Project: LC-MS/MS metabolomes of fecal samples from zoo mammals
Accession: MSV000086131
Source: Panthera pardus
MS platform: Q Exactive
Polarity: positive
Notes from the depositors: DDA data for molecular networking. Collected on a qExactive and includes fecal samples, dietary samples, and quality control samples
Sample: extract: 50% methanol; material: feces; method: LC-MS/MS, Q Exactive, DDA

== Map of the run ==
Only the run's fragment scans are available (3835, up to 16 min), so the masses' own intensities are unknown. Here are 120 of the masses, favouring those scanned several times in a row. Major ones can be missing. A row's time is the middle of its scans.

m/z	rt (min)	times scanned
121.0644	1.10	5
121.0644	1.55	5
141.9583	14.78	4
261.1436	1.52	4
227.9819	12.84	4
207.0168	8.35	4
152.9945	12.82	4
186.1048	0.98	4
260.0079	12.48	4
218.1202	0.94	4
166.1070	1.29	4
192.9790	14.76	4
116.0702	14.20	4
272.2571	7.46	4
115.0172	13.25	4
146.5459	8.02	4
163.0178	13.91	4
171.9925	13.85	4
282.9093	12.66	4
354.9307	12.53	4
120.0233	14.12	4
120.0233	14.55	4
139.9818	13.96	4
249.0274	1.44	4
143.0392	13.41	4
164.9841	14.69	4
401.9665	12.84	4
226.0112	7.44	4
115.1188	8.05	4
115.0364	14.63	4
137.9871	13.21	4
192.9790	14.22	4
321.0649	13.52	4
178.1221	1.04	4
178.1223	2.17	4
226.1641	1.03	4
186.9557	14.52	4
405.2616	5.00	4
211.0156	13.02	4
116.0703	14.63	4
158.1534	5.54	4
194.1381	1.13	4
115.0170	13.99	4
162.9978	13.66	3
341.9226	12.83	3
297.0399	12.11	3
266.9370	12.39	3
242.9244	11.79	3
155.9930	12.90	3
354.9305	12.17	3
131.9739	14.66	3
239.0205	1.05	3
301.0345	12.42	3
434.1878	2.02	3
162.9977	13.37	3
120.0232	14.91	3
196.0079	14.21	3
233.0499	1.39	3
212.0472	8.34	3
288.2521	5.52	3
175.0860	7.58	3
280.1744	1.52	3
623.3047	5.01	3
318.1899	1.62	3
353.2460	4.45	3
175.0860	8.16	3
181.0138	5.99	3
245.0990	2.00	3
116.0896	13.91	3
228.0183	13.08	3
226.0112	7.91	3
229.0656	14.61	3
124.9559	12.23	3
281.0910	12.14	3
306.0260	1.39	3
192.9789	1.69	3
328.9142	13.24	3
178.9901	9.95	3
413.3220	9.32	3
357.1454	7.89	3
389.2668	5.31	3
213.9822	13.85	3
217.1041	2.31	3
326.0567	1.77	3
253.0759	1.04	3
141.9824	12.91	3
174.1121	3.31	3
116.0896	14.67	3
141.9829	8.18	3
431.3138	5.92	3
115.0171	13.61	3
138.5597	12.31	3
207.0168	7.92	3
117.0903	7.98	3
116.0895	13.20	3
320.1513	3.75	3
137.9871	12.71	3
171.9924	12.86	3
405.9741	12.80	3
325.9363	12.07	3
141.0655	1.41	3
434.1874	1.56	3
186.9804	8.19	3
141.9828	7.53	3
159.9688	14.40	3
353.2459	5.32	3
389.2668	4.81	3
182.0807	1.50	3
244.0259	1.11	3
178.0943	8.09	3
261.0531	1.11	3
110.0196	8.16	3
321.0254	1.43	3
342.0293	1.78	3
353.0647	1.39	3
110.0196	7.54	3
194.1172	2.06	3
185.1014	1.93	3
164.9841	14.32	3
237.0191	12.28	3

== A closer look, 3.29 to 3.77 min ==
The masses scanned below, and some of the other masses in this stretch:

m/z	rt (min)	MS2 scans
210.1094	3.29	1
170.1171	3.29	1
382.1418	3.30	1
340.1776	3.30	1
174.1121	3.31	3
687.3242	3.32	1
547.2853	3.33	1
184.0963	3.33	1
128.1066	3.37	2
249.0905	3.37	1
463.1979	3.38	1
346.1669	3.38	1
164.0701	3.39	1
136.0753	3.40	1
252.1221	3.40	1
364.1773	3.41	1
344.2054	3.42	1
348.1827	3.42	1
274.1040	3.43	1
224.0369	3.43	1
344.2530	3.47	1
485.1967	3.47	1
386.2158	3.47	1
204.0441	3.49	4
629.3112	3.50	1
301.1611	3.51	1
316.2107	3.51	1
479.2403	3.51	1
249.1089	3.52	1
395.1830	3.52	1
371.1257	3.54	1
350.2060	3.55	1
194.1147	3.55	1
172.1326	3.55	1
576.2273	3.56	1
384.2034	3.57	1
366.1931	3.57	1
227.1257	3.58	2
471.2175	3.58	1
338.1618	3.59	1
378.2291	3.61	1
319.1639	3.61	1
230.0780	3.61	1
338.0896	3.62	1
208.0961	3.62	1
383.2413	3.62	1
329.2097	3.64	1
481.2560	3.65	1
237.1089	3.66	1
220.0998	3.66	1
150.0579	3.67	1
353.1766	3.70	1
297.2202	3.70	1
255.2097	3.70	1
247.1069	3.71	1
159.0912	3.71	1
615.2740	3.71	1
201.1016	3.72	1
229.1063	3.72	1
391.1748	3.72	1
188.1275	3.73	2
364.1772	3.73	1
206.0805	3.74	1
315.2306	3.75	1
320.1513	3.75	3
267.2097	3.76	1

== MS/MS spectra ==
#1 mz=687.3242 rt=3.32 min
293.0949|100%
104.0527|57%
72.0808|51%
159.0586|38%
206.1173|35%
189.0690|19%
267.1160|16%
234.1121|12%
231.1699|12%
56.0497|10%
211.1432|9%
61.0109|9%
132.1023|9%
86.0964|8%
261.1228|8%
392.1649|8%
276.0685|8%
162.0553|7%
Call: Fragments with one fitting formula: 132.1023 C6H14NO2+, 86.0964 C5H12N+, 72.0808 C4H10N+, 56.0497 C3H6N+. Ranked ion formulas (unconfirmed): C40H51N2O4S2+ 0.18.

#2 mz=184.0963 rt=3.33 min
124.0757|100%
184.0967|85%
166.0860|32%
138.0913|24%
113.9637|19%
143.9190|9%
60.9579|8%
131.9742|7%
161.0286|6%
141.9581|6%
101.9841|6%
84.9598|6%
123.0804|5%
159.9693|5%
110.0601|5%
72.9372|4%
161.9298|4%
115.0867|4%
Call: Ion C9H14NO3+, likely [M+H]+ of C9H13NO3; structure open. Estimated probability 0.87.
Assigned peaks:
- 184.0967 C9H14NO3+ (precursor)
- 166.0860 C9H12NO2+ loss of H2O
- 138.0913 C8H12NO+ loss of CH2O2
- 124.0757 C7H10NO+ loss of C2H4O2
- 123.0804 C8H11O+ loss of CH3NO2
- 110.0601 C6H8NO+ loss of C3H6O2

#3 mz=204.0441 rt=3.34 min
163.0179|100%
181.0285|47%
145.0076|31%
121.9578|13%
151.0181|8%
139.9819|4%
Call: Composition C14H6NO+; not identified further. Possibly formed in the source. Estimated probability 0.98.

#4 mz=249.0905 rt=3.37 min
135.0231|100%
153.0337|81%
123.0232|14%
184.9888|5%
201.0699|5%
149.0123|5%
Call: Likely calcium adduct ion: CaC11H17N2O2+. Estimated probability 0.61.

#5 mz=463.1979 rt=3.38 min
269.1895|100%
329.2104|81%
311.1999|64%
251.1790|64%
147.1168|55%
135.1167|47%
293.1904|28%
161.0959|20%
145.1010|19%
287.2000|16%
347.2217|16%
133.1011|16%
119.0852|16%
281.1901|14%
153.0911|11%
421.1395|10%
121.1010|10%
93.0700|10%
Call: Fragments with one fitting formula: 153.0911 C9H13O2+, 147.1168 C11H15+, 145.1010 C11H13+, 135.1167 C10H15+, 133.1011 C10H13+, 121.1010 C9H13+, 119.0852 C9H11+, 93.0700 C7H9+.

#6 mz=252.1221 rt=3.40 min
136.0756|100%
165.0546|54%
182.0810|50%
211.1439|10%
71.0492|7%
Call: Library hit: Tyr-C4:0; C13H17NO4; [M+H]+; CCCC(=O)NC(Cc1ccc(O)cc1)C(=O)O.
Assigned peaks:
- 182.0810 C9H12NO3+ loss of C4H6O
- 165.0546 C9H9O3+ loss of C4H9NO
- 136.0756 C8H10NO+ tyrosine immonium
- 71.0492 C4H7O+ loss of C9H11NO3

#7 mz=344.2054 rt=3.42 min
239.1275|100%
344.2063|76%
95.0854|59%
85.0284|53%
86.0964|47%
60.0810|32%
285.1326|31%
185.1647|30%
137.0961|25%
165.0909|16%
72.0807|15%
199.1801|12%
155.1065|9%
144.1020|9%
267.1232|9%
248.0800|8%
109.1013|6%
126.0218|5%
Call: Lipid: CAR 10:2;O2 (C17H29NO6, [M+H]+).
Assigned peaks:
- 344.2063 C17H30NO6+ (precursor)
- 285.1326 C14H21O6+ loss of C3H9N
- 267.1232 C14H19O5+
- 239.1275 C13H19O4+ loss of C4H11NO2
- 165.0909 C10H13O2+ loss of C7H17NO4
- 155.1065 C9H15O2+ loss of C8H15NO4
- 144.1020 C7H14NO2+
- 137.0961 C9H13O+
- 109.1013 C8H13+
- 95.0854 C7H11+
- 86.0964 C5H12N+
- 85.0284 C4H5O2+
- 72.0807 C4H10N+
- 60.0810 C3H10N+

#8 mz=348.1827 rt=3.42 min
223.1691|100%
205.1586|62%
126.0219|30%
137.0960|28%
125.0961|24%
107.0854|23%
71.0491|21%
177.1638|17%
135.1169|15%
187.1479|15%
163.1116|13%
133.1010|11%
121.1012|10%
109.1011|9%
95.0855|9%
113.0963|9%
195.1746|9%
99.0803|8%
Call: Ion C16H30NO5S+, likely [M+H]+ of C16H29NO5S; structure open. Estimated probability 0.76.
Assigned peaks:
- 223.1691 C14H23O2+ loss of C2H7NO3S
- 205.1586 C14H21O+
- 195.1746 C13H23O+ loss of C3H7NO4S
- 187.1479 C14H19+
- 177.1638 C13H21+ loss of C3H9NO5S
- 163.1116 C11H15O+
- 137.0960 C9H13O+
- 135.1169 C10H15+
- 133.1010 C10H13+
- 126.0219 C2H8NO3S+
- 125.0961 C8H13O+
- 121.1012 C9H13+
- 113.0963 C7H13O+
- 109.1011 C8H13+
- 107.0854 C8H11+
- 99.0803 C6H11O+
- 95.0855 C7H11+
- 71.0491 C4H7O+

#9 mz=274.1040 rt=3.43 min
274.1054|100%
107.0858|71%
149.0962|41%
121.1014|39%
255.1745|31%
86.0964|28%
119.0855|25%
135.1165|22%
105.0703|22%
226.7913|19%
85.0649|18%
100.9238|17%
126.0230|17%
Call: Comes out with scan 6, and together they fit one molecule, C13H17NO4, as [M+H]+ there and [M+Na]+ here. Going by this scan only: Fragments with one fitting formula: 149.0962 C10H13O+, 135.1165 C10H15+, 121.1014 C9H13+, 119.0855 C9H11+, 107.0858 C8H11+, 105.0703 C8H9+, 86.0964 C5H12N+, 85.0649 C5H9O+. Commonly read as 86.0964 (leucine or isoleucine immonium), though other structures fit. Ranked ion formulas (unconfirmed): C8H21NO7P+ 0.19; C13H17NNaO4+ 0.09.

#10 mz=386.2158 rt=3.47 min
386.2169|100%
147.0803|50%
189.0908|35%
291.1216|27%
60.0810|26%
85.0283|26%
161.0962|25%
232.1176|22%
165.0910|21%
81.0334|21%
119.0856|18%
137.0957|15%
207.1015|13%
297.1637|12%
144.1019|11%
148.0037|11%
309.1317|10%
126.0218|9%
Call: Ion C19H32NO7+, likely [M+H]+ of C19H31NO7; structure open. Estimated probability 0.83.
Assigned peaks:
- 386.2169 C19H32NO7+ (precursor)
- 291.1216 C16H19O5+
- 232.1176 C10H18NO5+ loss of C9H14O2
- 207.1015 C12H15O3+ loss of C7H17NO4
- 189.0908 C12H13O2+
- 165.0910 C10H13O2+
- 161.0962 C11H13O+
- 147.0803 C10H11O+
- 144.1019 C7H14NO2+
- 137.0957 C9H13O+
- 119.0856 C9H11+
- 85.0283 C4H5O2+
- 81.0334 C5H5O+
- 60.0810 C3H10N+

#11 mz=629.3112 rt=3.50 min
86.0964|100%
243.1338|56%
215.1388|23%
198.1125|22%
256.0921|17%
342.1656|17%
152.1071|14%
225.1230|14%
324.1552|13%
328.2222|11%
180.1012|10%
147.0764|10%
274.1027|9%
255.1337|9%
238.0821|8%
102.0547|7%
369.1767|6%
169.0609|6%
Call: Ion C27H45N6O11+, likely [M+H]+ of C27H44N6O11; structure open. Estimated probability 0.93.
Assigned peaks:
- 342.1656 C15H24N3O6+
- 328.2222 C16H30N3O4+
- 324.1552 C15H22N3O5+
- 274.1027 C10H16N3O6+
- 256.0921 C10H14N3O5+
- 255.1337 C12H19N2O4+
- 243.1338 C11H19N2O4+
- 238.0821 C10H12N3O4+
- 225.1230 C11H17N2O3+
- 215.1388 C10H19N2O3+
- 198.1125 C10H16NO3+
- 180.1012 C10H14NO2+
- 169.0609 C7H9N2O3+
- 152.1071 C9H14NO+
- 147.0764 C5H11N2O3+
- 102.0547 C4H8NO2+
- 86.0964 C5H12N+

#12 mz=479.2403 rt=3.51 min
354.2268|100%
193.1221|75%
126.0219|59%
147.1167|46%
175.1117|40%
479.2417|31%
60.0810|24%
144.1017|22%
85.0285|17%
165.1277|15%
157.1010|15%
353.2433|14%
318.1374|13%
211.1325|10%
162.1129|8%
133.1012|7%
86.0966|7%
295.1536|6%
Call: Ranked ion formulas (unconfirmed): C21H39N2O8S+ 0.61. Assuming C21H39N2O8S+: fragment formulas: 354.2268 C19H32NO5+, 353.2433 C19H33N2O4+, 318.1374 C14H24NO5S+, 295.1536 C16H23O5+, 211.1325 C12H19O3+, 193.1221 C12H17O2+, 175.1117 C12H15O+, 165.1277 C11H17O+, 162.1129 C7H16NO3+, 157.1010 C12H13+, 147.1167 C11H15+, 144.1017 C7H14NO2+, 133.1012 C10H13+, 126.0219 C2H8NO3S+, 86.0966 C5H12N+, 85.0285 C4H5O2+, 60.0810 C3H10N+.

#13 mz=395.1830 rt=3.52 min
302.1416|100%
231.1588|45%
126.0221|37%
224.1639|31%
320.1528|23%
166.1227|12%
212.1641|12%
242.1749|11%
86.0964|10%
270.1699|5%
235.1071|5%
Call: Neutral losses: C2H5NO2 to 320.1528. Fragments with one fitting formula: 166.1227 C10H16NO+, 86.0964 C5H12N+. Ranked ion formulas (unconfirmed): C16H31N2O7S+ 0.39.

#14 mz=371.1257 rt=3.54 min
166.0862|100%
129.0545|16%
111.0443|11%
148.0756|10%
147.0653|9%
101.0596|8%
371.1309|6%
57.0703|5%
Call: Ranked ion formulas (unconfirmed): C16H23N2O6S+ 0.61. If right, neutral C16H22N2O6S, [M+H]+. Assuming C16H23N2O6S+: assigned ions: 166.0862 C9H12NO2+, 148.0756 C9H10NO+, 147.0653 C6H11O4+, 129.0545 C6H9O3+, 111.0443 C6H7O2+, 101.0596 C5H9O2+, 57.0703 C4H9+.

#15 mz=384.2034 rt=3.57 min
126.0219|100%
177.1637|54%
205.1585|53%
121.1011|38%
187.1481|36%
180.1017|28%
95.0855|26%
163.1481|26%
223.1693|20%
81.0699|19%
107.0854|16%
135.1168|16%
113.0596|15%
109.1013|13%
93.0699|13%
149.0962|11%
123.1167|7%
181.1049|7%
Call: Ion formula probably C16H34NO7S+. Another ion of the same compound would help confirm this. Estimated probability 0.70.
Assigned peaks:
- 223.1693 C14H23O2+
- 205.1585 C14H21O+
- 187.1481 C14H19+
- 180.1017 C10H14NO2+
- 177.1637 C13H21+
- 163.1481 C12H19+
- 149.0962 C10H13O+
- 135.1168 C10H15+
- 126.0219 C2H8NO3S+
- 123.1167 C9H15+
- 121.1011 C9H13+
- 113.0596 C6H9O2+
- 109.1013 C8H13+
- 107.0854 C8H11+
- 95.0855 C7H11+
- 93.0699 C7H9+
- 81.0699 C6H9+

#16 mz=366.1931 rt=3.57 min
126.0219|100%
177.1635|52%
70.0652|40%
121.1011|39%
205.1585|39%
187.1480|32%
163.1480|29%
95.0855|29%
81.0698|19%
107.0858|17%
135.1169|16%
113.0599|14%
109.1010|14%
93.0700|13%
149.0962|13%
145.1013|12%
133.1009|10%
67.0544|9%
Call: Ion formula probably C16H32NO6S+. Estimated probability 0.72.
Assigned peaks:
- 205.1585 C14H21O+
- 187.1480 C14H19+
- 177.1635 C13H21+
- 163.1480 C12H19+
- 149.0962 C10H13O+
- 145.1013 C11H13+
- 135.1169 C10H15+
- 133.1009 C10H13+
- 126.0219 C2H8NO3S+
- 121.1011 C9H13+
- 113.0599 C6H9O2+
- 109.1010 C8H13+
- 107.0858 C8H11+
- 95.0855 C7H11+
- 93.0700 C7H9+
- 81.0698 C6H9+
- 70.0652 C4H8N+
- 67.0544 C5H7+

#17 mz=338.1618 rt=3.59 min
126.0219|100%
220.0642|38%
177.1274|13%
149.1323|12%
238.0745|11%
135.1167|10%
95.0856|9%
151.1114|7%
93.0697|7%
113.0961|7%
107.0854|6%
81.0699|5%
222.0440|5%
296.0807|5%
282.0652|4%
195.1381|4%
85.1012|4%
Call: Ion C14H28NO6S+, likely [M+H]+ of C14H27NO6S; structure open. Estimated probability 0.71.
Assigned peaks:
- 238.0745 C8H16NO5S+ loss of C6H12O
- 220.0642 C8H14NO4S+ loss of C6H14O2
- 195.1381 C12H19O2+
- 177.1274 C12H17O+
- 151.1114 C10H15O+
- 149.1323 C11H17+
- 135.1167 C10H15+
- 126.0219 C2H8NO3S+
- 113.0961 C7H13O+
- 107.0854 C8H11+
- 95.0856 C7H11+
- 93.0697 C7H9+
- 85.1012 C6H13+
- 81.0699 C6H9+

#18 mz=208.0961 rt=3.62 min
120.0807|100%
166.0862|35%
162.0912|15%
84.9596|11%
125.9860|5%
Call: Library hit: N-acetylphenylalanine; C11H13NO3; [M+H]+; CC(=O)NC(Cc1ccccc1)C(=O)O. Compound class: Organic acids and derivatives > Carboxylic acids and derivatives.
Assigned peaks:
- 166.0862 C9H12NO2+ loss of C2H2O
- 162.0912 C10H12NO+ loss of CH2O2
- 120.0807 C8H10N+ phenylalanine immonium

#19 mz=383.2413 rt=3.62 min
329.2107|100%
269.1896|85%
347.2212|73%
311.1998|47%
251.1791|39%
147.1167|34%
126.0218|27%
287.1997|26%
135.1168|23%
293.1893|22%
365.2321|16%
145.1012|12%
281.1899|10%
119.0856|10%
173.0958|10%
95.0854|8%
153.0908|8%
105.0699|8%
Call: Composition C21H35O6+; not identified further. Estimated probability 1.00. Class: Steroids and steroid derivatives.
Assigned peaks:
- 365.2321 C21H33O5+ loss of H2O
- 347.2212 C21H31O4+ loss of 2 H2O
- 329.2107 C21H29O3+ loss of 3 H2O
- 311.1998 C21H27O2+
- 293.1893 C21H25O+
- 287.1997 C19H27O2+
- 281.1899 C20H25O+
- 269.1896 C19H25O+
- 251.1791 C19H23+
- 173.0958 C12H13O+
- 153.0908 C9H13O2+
- 147.1167 C11H15+
- 145.1012 C11H13+
- 135.1168 C10H15+
- 119.0856 C9H11+
- 105.0699 C8H9+
- 95.0854 C7H11+

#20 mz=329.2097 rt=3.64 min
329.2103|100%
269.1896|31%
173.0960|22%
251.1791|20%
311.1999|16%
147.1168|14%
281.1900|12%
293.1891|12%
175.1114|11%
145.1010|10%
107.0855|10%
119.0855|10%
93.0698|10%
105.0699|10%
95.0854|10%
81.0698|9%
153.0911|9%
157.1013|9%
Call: Composition C21H29O3+; not identified further. Estimated probability 1.00.
Assigned peaks:
- 329.2103 C21H29O3+ (precursor)
- 311.1999 C21H27O2+ loss of H2O
- 293.1891 C21H25O+ loss of 2 H2O
- 281.1900 C20H25O+ loss of CH4O2
- 269.1896 C19H25O+ loss of C2H4O2
- 251.1791 C19H23+ loss of C2H6O3
- 175.1114 C12H15O+ loss of C9H14O2
- 173.0960 C12H13O+ loss of C9H16O2
- 157.1013 C12H13+ loss of C9H16O3
- 153.0911 C9H13O2+ loss of C12H16O
- 147.1168 C11H15+ loss of C10H14O3
- 145.1010 C11H13+ loss of C10H16O3
- 119.0855 C9H11+
- 107.0855 C8H11+
- 105.0699 C8H9+
- 95.0854 C7H11+
- 93.0698 C7H9+
- 81.0698 C6H9+

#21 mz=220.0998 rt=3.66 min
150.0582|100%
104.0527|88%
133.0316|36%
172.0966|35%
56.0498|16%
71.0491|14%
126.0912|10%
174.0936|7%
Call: [M+H]+ of Met-C4:0 (C9H17NO3S); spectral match. CCCC(=O)NC(CCSC)C(=O)O.
Assigned peaks:
- 172.0966 C8H14NO3+ loss of CH4S
- 150.0582 C5H12NO2S+ loss of C4H6O
- 133.0316 C5H9O2S+ loss of C4H9NO
- 126.0912 C7H12NO+ loss of C2H6O2S
- 104.0527 C4H10NS+ loss of C5H8O3
- 71.0491 C4H7O+ loss of C5H11NO2S
- 56.0498 C3H6N+ loss of C6H12O3S

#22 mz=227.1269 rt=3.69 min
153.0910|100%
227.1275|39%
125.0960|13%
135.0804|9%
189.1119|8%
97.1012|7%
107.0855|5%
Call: Composition C12H19O4+; not identified further. Estimated probability 0.99.
Assigned peaks:
- 227.1275 C12H19O4+ (precursor)
- 189.1119 C9H17O4+ loss of C3H2
- 153.0910 C9H13O2+ loss of C3H6O2
- 135.0804 C9H11O+ loss of C3H8O3
- 125.0960 C8H13O+ loss of C4H6O3
- 107.0855 C8H11+ loss of C4H8O4
- 97.1012 C7H13+ loss of C5H6O4

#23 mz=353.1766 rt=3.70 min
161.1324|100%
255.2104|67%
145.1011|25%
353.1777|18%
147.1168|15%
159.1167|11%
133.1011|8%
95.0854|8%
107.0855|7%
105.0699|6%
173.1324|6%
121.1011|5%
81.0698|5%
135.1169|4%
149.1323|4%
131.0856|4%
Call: Composition C19H29O4S+; not identified further. Estimated probability 0.99. Class: Steroids and steroid derivatives.
Assigned peaks:
- 353.1777 C19H29O4S+ (precursor)
- 255.2104 C19H27+ loss of H2O4S
- 173.1324 C13H17+ loss of C6H12O4S
- 161.1324 C12H17+ loss of C7H12O4S
- 159.1167 C12H15+ loss of C7H14O4S
- 149.1323 C11H17+
- 147.1168 C11H15+
- 145.1011 C11H13+
- 135.1169 C10H15+
- 133.1011 C10H13+
- 131.0856 C10H11+
- 121.1011 C9H13+
- 107.0855 C8H11+
- 105.0699 C8H9+
- 95.0854 C7H11+
- 81.0698 C6H9+

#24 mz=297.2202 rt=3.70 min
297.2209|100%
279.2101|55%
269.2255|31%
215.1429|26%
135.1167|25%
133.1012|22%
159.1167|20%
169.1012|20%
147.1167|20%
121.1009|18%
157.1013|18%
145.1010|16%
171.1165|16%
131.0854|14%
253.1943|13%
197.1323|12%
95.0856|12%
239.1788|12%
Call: Composition C21H29O+; not identified further. Estimated probability 1.00. Class: Steroids and steroid derivatives.
Candidates, with the chance of each:
- 16-Dehydropregnenolone, CC(=O)C1=CCC2C3CC=C4CC(O)CCC4(C)C3CCC12C as [M+H-H2O]+ (7%)
- CC(=O)C1CCC2C3CC=C4CC(O)CCC4(C)C3CC(O)C12C as [M+H-2H2O]+ (7%)
- CC(=O)C1=CCC2C3=CC=C4CCCCC4(C)C3CCC12C as [M+H]+ (6%)
- 17alpha-hydroxypregnenolone, CC(=O)C1(O)CCC2C3CC=C4CC(O)CCC4(C)C3CCC21C as [M+H-2H2O]+ (6%)
- CC=C1C(=O)CC2C3CC=C4CC(O)CCC4(C)C3CCC12C as [M+H-H2O]+ (4%)
- not listed (70%)
Assigned peaks:
- 297.2209 C21H29O+ (precursor)
- 279.2101 C21H27+ loss of H2O
- 269.2255 C20H29+ loss of CO
- 253.1943 C19H25+ loss of C2H4O
- 239.1788 C18H23+ loss of C3H6O
- 215.1429 C15H19O+ loss of C6H10
- 197.1323 C15H17+ loss of C6H12O
- 171.1165 C13H15+ loss of C8H14O
- 169.1012 C13H13+ loss of C8H16O
- 159.1167 C12H15+ loss of C9H14O
- 157.1013 C12H13+ loss of C9H16O
- 147.1167 C11H15+ loss of C10H14O
- 145.1010 C11H13+ loss of C10H16O
- 135.1167 C10H15+ loss of C11H14O
- 133.1012 C10H13+ loss of C11H16O
- 131.0854 C10H11+ loss of C11H18O
- 121.1009 C9H13+ loss of C12H16O
- 95.0856 C7H11+

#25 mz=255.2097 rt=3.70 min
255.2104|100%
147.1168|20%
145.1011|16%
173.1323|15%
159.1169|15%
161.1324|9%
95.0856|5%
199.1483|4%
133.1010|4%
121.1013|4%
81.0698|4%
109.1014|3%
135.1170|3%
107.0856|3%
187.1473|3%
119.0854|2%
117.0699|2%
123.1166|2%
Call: Composition C19H27+; not identified further. Estimated probability 1.00. Class: Steroids and steroid derivatives.
Assigned peaks:
- 255.2104 C19H27+ (precursor)
- 199.1483 C15H19+ loss of C4H8
- 187.1473 C14H19+ loss of C5H8
- 173.1323 C13H17+ loss of C6H10
- 161.1324 C12H17+ loss of C7H10
- 159.1169 C12H15+ loss of C7H12
- 147.1168 C11H15+ loss of C8H12
- 145.1011 C11H13+ loss of C8H14
- 135.1170 C10H15+ loss of C9H12
- 133.1010 C10H13+ loss of C9H14
- 123.1166 C9H15+ loss of C10H12
- 121.1013 C9H13+ loss of C10H14
- 119.0854 C9H11+ loss of C10H16
- 117.0699 C9H9+ loss of C10H18
- 109.1014 C8H13+ loss of C11H14
- 107.0856 C8H11+ loss of C11H16
- 95.0856 C7H11+ loss of C12H16
- 81.0698 C6H9+ loss of C13H18

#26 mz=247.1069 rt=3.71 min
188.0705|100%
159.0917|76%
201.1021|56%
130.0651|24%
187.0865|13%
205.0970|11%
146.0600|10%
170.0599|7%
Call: N-Acetyltryptophan, C13H14N2O3, [M+H]+, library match (level 2). SMILES CC(=O)NC(Cc1c[nH]c2ccccc12)C(=O)O. (Organic acids and derivatives / Carboxylic acids and derivatives).
Assigned peaks:
- 205.0970 C11H13N2O2+ loss of C2H2O
- 201.1021 C12H13N2O+ loss of CH2O2
- 188.0705 C11H10NO2+ loss of C2H5NO
- 187.0865 C11H11N2O+ loss of C2H4O2
- 170.0599 C11H8NO+ loss of C2H7NO2
- 159.0917 C10H11N2+ tryptophan immonium
- 146.0600 C9H8NO+ loss of C4H7NO2
- 130.0651 C9H8N+ indolylmethyl (quinolinium)

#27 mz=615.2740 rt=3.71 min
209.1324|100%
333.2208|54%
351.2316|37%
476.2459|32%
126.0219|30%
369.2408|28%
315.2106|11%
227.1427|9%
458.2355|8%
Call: Ion formula probably C27H40N6NaO9+. Another ion of the same compound would help confirm this. Estimated probability 0.54.
Assigned peaks:
- 476.2459 C21H35N5NaO6+ loss of C6H5NO3
- 227.1427 C16H19O+
- 209.1324 C16H17+

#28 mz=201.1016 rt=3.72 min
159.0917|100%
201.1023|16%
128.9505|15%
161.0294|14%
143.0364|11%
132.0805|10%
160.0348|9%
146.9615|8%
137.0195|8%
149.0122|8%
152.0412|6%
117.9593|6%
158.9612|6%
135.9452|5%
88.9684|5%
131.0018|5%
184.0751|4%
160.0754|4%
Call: Ion C12H13N2O+, likely [M+H]+ of C12H12N2O; structure open. Estimated probability 0.92.
Assigned peaks:
- 201.1023 C12H13N2O+ (precursor)
- 184.0751 C12H10NO+ loss of NH3
- 160.0754 C10H10NO+ loss of C2H3N
- 159.0917 C10H11N2+ loss of C2H2O
- 143.0364 C9H5NO+•
- 132.0805 C9H10N+ loss of C3H3NO

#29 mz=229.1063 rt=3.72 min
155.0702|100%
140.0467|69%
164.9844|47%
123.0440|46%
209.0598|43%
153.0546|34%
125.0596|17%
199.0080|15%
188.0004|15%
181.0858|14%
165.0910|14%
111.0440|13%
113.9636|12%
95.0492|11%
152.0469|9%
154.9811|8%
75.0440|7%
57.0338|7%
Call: Ion C11H17O5+, likely [M+H]+ of C11H16O5; structure open. Estimated probability 0.99.
Candidates for C11H16O5 [M+H]+, with the chance of each:
- 3-(2,6-dimethoxyphenoxy)propane-1,2-diol, COc1cccc(OC)c1OCC(O)CO (48%)
- 3-(2,3-dimethoxyphenoxy)propane-1,2-diol, COc1cccc(OCC(O)CO)c1OC (5%)
- not listed (47%)
Assigned peaks:
- 181.0858 C10H13O3+ loss of CH4O2
- 165.0910 C10H13O2+ loss of CH2O2 + H2O
- 155.0702 C8H11O3+ loss of C3H6O2
- 153.0546 C8H9O3+ loss of C3H8O2
- 140.0467 C7H8O3+•
- 125.0596 C7H9O2+ loss of C4H8O3
- 123.0440 C7H7O2+ loss of C4H10O3
- 111.0440 C6H7O2+ loss of C5H10O3
- 95.0492 C6H7O+ loss of C5H10O4
- 75.0440 C3H7O2+ loss of C8H10O3
- 57.0338 C3H5O+ loss of C8H12O4

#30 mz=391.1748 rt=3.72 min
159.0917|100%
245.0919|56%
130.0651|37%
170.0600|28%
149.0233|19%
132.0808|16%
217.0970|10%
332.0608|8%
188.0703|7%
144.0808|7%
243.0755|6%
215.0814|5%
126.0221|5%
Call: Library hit: H-trp-trp-oh; C22H22N4O3; [M+H]+; c1(CC(NC(=O)C(N)Cc2c[nH]c3ccccc23)C(=O)O)c[nH]c2ccccc12. Compound class: Organic acids and derivatives / Carboxylic acids and derivatives.
Assigned peaks:
- 245.0919 C13H13N2O3+ loss of C9H10N2
- 243.0755 C13H11N2O3+ loss of C9H12N2
- 217.0970 C12H13N2O2+ loss of C10H10N2O
- 215.0814 C12H11N2O2+ loss of C10H12N2O
- 188.0703 C11H10NO2+
- 170.0600 C11H8NO+
- 159.0917 C10H11N2+ tryptophan immonium
- 149.0233 C8H5O3+
- 144.0808 C10H10N+
- 132.0808 C9H10N+
- 130.0651 C9H8N+ indolylmethyl (quinolinium)

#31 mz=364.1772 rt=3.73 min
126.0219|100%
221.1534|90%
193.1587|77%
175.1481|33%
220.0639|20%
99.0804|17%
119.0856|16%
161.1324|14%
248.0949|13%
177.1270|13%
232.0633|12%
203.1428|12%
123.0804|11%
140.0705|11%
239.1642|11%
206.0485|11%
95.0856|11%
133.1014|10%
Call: Composition C16H30NO6S+; not identified further. Another ion of the same compound would help confirm this. Estimated probability 0.97.
Assigned peaks:
- 248.0949 C10H18NO4S+ loss of C6H12O2
- 239.1642 C14H23O3+ loss of C2H7NO3S
- 232.0633 C9H14NO4S+ loss of C7H16O2
- 221.1534 C14H21O2+
- 220.0639 C8H14NO4S+ loss of C8H16O2
- 206.0485 C7H12NO4S+ loss of C9H18O2
- 203.1428 C14H19O+
- 193.1587 C13H21O+ loss of C3H9NO5S
- 177.1270 C12H17O+
- 175.1481 C13H19+
- 161.1324 C12H17+
- 140.0705 C7H10NO2+
- 133.1014 C10H13+
- 126.0219 C2H8NO3S+
- 123.0804 C8H11O+
- 119.0856 C9H11+
- 99.0804 C6H11O+
- 95.0856 C7H11+

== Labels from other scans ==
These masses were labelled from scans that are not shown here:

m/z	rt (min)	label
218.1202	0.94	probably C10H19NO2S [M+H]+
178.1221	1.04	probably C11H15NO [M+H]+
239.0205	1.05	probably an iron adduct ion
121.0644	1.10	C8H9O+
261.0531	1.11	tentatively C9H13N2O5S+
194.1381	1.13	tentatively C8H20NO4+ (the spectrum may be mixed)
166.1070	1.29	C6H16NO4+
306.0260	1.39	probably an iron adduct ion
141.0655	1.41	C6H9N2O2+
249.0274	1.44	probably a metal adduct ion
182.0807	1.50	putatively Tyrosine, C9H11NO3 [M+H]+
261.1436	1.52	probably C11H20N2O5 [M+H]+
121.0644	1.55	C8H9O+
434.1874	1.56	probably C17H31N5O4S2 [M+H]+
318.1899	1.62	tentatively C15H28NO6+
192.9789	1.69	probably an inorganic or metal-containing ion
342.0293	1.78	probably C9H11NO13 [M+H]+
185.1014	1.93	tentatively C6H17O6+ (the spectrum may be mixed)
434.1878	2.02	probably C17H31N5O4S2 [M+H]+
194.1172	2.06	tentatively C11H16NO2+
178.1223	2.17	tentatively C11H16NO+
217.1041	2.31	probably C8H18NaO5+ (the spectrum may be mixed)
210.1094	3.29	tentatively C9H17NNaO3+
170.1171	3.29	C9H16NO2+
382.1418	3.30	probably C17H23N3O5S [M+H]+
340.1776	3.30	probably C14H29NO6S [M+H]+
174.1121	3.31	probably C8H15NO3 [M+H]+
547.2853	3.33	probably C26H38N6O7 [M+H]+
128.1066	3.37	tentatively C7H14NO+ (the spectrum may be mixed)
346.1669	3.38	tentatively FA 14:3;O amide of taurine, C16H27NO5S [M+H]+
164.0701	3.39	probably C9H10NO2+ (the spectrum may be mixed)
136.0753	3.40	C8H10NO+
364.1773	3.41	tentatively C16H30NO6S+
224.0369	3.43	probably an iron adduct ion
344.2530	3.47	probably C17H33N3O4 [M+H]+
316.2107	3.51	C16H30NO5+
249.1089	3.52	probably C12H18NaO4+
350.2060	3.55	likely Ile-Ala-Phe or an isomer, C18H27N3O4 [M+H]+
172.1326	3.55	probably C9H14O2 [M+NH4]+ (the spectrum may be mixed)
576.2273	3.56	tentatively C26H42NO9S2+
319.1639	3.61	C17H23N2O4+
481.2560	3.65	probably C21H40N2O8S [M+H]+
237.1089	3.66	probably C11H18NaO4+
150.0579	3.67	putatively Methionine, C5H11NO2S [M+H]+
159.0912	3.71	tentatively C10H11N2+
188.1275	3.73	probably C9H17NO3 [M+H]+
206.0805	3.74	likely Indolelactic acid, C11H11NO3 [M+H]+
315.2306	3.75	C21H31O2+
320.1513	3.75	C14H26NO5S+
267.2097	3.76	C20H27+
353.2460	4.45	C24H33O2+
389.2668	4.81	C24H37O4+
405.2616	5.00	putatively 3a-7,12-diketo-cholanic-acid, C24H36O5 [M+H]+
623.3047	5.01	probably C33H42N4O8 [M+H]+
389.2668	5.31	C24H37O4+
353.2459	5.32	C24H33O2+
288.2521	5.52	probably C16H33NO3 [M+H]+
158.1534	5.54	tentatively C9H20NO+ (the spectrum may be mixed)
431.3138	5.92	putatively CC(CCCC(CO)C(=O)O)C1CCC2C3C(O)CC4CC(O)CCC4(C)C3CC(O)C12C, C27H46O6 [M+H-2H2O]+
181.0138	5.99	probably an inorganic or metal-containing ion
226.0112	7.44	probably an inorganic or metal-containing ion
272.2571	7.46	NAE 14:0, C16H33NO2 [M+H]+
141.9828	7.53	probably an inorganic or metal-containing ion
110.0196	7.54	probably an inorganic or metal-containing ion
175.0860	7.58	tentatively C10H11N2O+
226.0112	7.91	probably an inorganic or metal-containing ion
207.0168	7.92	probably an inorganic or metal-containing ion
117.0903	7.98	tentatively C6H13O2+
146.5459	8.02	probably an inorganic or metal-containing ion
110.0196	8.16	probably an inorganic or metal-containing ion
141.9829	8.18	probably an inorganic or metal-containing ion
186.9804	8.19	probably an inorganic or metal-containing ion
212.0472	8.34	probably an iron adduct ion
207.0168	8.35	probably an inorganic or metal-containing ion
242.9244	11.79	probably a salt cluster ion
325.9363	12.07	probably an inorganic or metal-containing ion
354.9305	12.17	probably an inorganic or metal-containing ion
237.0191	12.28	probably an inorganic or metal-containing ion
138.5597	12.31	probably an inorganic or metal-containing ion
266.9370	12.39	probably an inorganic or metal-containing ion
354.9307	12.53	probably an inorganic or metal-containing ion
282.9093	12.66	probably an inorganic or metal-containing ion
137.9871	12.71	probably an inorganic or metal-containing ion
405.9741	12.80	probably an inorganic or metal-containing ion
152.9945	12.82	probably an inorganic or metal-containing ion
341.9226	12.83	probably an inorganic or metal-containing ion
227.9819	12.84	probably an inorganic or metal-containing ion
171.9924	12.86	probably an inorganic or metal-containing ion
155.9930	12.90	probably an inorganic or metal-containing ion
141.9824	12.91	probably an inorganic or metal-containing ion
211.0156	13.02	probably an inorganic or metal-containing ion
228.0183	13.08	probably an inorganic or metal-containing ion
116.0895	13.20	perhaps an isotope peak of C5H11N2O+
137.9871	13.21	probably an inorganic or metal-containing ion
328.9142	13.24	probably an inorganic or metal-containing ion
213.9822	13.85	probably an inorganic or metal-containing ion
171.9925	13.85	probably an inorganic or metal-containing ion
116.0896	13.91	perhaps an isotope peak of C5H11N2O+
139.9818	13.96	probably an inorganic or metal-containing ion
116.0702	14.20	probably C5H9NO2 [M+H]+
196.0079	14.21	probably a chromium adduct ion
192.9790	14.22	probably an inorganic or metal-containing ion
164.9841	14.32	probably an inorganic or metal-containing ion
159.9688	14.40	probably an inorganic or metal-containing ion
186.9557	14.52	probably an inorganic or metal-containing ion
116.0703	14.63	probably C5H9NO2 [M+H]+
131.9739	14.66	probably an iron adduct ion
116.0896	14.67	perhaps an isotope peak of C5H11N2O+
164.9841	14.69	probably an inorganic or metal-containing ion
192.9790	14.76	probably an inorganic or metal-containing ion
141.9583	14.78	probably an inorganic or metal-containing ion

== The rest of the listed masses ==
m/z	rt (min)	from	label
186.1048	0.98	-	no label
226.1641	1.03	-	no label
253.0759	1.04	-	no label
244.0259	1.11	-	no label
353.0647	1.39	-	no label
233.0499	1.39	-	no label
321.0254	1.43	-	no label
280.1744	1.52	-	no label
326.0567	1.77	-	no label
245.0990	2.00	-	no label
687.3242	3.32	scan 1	no label
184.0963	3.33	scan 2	probably C9H13NO3 [M+H]+
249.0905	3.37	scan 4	probably a calcium adduct ion
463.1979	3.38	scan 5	no label
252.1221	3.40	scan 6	putatively Tyr-C4:0, C13H17NO4 [M+H]+
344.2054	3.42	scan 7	CAR 10:2;O2, C17H29NO6 [M+H]+
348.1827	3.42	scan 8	probably C16H29NO5S [M+H]+
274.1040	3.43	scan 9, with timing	probably [M+Na]+ of the molecule that gives 252.1221 (putatively Tyr-C4:0)
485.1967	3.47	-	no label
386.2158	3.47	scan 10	probably C19H31NO7 [M+H]+
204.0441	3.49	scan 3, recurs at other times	probably C14H6NO+ (perhaps background, or a peak's tail)
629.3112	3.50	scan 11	probably C27H44N6O11 [M+H]+
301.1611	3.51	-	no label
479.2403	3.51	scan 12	no label
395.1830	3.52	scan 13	no label
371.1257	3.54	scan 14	no label
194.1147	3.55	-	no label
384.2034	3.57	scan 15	tentatively C16H34NO7S+
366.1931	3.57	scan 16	tentatively C16H32NO6S+
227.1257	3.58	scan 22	C12H19O4+
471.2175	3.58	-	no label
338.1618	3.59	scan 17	probably C14H27NO6S [M+H]+
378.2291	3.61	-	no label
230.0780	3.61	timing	probably [M+Na]+ of the molecule that gives 208.0961 (putatively N-acetylphenylalanine)
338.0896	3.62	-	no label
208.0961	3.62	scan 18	putatively N-acetylphenylalanine, C11H13NO3 [M+H]+
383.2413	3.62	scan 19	C21H35O6+
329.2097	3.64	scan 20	C21H29O3+
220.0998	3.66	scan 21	putatively Met-C4:0, C9H17NO3S [M+H]+
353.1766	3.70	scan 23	C19H29O4S+
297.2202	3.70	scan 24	C21H29O+
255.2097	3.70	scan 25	C19H27+
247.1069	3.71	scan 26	putatively N-Acetyltryptophan, C13H14N2O3 [M+H]+
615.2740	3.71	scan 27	tentatively C27H40N6NaO9+
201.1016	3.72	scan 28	probably C12H12N2O [M+H]+
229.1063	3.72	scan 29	probably C11H16O5 [M+H]+
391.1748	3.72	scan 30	putatively H-trp-trp-oh, C22H22N4O3 [M+H]+
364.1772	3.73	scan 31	probably C16H30NO6S+
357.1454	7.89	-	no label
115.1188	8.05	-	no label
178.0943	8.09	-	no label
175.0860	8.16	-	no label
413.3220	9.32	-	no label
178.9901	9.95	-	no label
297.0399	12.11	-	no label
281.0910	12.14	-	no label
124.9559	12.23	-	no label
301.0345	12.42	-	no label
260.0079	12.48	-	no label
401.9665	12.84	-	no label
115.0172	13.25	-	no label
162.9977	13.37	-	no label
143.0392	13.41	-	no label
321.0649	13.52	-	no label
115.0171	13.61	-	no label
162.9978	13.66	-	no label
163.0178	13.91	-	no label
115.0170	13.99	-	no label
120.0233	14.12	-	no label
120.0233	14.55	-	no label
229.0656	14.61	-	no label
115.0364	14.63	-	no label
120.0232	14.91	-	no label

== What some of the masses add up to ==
- At 3.40 min, 2 masses probably come from one molecule, putatively Tyr-C4:0 (C13H17NO4): 252.1221 [M+H]+ and 274.1040 [M+Na]+.
- At 3.62 min, 2 masses probably come from one molecule, putatively N-acetylphenylalanine (C11H13NO3): 208.0961 [M+H]+ and 230.0780 [M+Na]+.